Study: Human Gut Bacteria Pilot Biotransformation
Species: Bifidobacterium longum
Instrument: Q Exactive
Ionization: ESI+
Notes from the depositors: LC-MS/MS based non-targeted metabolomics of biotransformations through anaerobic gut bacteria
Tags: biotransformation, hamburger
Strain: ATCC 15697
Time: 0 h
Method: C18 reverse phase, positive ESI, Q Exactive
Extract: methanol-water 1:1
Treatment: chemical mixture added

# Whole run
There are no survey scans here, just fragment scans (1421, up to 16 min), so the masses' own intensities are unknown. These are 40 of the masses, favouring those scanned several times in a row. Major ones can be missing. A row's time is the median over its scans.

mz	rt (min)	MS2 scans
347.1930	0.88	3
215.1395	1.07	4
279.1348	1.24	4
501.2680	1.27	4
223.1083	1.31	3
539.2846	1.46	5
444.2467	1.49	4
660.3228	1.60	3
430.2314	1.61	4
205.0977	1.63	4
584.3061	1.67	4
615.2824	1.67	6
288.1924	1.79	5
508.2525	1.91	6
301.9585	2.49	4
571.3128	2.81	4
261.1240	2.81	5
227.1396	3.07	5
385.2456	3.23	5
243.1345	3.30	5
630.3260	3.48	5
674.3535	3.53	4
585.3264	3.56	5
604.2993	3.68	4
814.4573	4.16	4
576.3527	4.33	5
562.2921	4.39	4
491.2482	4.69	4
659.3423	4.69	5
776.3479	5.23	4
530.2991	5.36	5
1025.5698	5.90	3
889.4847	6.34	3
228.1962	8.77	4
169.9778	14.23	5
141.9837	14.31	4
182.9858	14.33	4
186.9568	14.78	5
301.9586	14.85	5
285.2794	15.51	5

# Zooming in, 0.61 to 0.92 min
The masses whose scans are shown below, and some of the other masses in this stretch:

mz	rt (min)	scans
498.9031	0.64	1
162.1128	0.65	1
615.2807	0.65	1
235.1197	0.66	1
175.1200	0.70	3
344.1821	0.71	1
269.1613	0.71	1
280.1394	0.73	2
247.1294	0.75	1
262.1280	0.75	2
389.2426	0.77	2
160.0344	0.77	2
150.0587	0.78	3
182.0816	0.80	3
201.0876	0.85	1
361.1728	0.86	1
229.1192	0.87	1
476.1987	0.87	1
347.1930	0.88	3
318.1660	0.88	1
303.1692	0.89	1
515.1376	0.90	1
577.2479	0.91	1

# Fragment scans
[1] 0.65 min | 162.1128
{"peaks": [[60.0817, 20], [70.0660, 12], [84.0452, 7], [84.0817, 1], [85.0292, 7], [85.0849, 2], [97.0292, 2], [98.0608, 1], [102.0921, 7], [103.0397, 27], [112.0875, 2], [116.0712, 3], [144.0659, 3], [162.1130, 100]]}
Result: The ion is C7H16NO3+. Confidence 1.00.

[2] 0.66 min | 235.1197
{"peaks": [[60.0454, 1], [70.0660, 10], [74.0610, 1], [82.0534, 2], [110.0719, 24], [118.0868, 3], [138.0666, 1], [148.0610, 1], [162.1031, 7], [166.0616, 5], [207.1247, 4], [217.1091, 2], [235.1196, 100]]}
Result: C11H14N4O2, seen as [M+H]+. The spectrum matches Cyclo(his-pro), O=C1NC(Cc2cnc[nH]2)C(=O)N2CCCC12 (MSI level 2). (Organic acids and derivatives > Carboxylic acids and derivatives)

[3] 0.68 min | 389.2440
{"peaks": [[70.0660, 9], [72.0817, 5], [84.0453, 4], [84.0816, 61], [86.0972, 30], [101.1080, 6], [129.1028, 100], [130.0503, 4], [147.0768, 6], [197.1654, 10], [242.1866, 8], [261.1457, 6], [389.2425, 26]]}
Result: Level 4: C22H32N2O4 | [M+H]+.

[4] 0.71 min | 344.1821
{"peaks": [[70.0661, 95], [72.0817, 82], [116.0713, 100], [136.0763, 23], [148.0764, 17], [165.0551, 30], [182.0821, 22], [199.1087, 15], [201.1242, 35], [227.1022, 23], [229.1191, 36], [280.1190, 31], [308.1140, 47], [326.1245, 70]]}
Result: C15H26N3O6+; most likely C15H25N3O6 as [M+H]+. No structure assigned. Confidence 0.91. Likely class: Carboxylic acids and derivatives.

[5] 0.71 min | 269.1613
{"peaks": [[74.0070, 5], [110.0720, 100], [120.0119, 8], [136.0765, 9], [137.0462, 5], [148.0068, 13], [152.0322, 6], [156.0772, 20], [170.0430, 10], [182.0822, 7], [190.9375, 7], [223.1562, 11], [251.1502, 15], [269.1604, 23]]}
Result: C12H21N4O3+; most likely C12H20N4O3 as [M+H]+. No structure assigned. Confidence 0.97. Likely class: Carboxylic acids and derivatives.
Structure candidates for C12H20N4O3 [M+H]+, most likely first: Histidinyl-Leucine, CC(C)CC(NC(=O)C(N)Cc1c[nH]cn1)C(=O)O 31%; Histidinyl-Isoleucine, CCC(C)C(NC(=O)C(N)Cc1c[nH]cn1)C(=O)O 14%; not listed 55%

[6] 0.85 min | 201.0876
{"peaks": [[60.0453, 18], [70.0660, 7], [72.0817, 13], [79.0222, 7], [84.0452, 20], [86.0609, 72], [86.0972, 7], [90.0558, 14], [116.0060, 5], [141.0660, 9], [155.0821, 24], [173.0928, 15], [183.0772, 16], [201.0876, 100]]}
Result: C8H13N2O4+; most likely C8H12N2O4 as [M+H]+. No structure assigned. Confidence 0.84. Likely class: Carboxylic acids and derivatives.
Structure candidates, most likely first: O=C1C(CO)N=C(O)C2CC(O)CN12 as [M+H]+ 27%; 1-acetyl-3-(hydroxymethyl)-6-methylpiperazine-2,5-dione, CC(=O)N1C(=O)C(CO)NC(=O)C1C as [M+H]+ 4%; Serinyl-Hydroxyproline, NC(CO)C(=O)N1CC(O)CC1C(=O)O as [M+H-H2O]+ 4%; Hydroxyprolyl-Serine, O=C(O)C(CO)NC(=O)C1CC(O)CN1 as [M+H-H2O]+ 3%; not listed 62%

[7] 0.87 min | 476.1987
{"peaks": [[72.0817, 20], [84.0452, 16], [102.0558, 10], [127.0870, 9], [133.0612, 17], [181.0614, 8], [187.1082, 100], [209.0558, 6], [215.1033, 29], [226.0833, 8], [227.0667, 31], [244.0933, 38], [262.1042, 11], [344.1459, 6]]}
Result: C18H30N5O10+; most likely C18H29N5O10 as [M+H]+. No structure assigned. Confidence 0.98. Likely class: Polypeptides.
Structure candidates for C18H29N5O10 [M+H]+, most likely first: CC(C)C(NC(=O)C(N)CC(=O)O)C(=O)NC(CCC(=O)O)C(=O)NC(CC(N)=O)C(=O)O (in silico) 20%; not listed 80%

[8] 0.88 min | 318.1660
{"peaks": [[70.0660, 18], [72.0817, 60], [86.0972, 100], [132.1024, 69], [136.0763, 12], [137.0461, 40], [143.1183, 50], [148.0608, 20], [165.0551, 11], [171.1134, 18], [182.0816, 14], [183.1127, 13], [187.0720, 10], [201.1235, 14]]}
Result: C13H24N3O6+; most likely C13H23N3O6 as [M+H]+. No structure assigned. Confidence 0.98.

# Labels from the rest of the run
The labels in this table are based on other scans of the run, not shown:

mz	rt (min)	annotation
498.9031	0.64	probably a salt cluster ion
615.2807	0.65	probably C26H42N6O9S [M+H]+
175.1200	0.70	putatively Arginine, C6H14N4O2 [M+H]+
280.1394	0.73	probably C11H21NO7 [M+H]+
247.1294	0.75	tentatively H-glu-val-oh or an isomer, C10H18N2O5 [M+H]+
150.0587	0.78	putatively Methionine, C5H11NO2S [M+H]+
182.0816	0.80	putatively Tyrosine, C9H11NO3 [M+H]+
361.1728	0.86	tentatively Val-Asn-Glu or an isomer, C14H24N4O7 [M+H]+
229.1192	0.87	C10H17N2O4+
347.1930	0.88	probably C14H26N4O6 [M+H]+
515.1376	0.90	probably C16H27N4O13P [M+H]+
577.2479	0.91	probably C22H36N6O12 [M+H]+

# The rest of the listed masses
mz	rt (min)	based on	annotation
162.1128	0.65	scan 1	C7H16NO3+
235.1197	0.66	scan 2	putatively Cyclo(his-pro), C11H14N4O2 [M+H]+
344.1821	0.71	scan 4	probably C15H25N3O6 [M+H]+
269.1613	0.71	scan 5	probably C12H20N4O3 [M+H]+
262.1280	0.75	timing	probably [M+H-H2O]+ of the molecule that gives 280.1394 (C11H21NO7)
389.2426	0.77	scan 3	probably C22H32N2O4 [M+H]+
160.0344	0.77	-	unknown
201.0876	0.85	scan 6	probably C8H12N2O4 [M+H]+
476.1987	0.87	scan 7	probably C18H29N5O10 [M+H]+
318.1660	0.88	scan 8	probably C13H23N3O6 [M+H]+
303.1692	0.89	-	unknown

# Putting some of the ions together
- At 0.73 min, 2 masses probably come from one molecule, C11H21NO7: 280.1394 [M+H]+ and 262.1280 [M+H-H2O]+.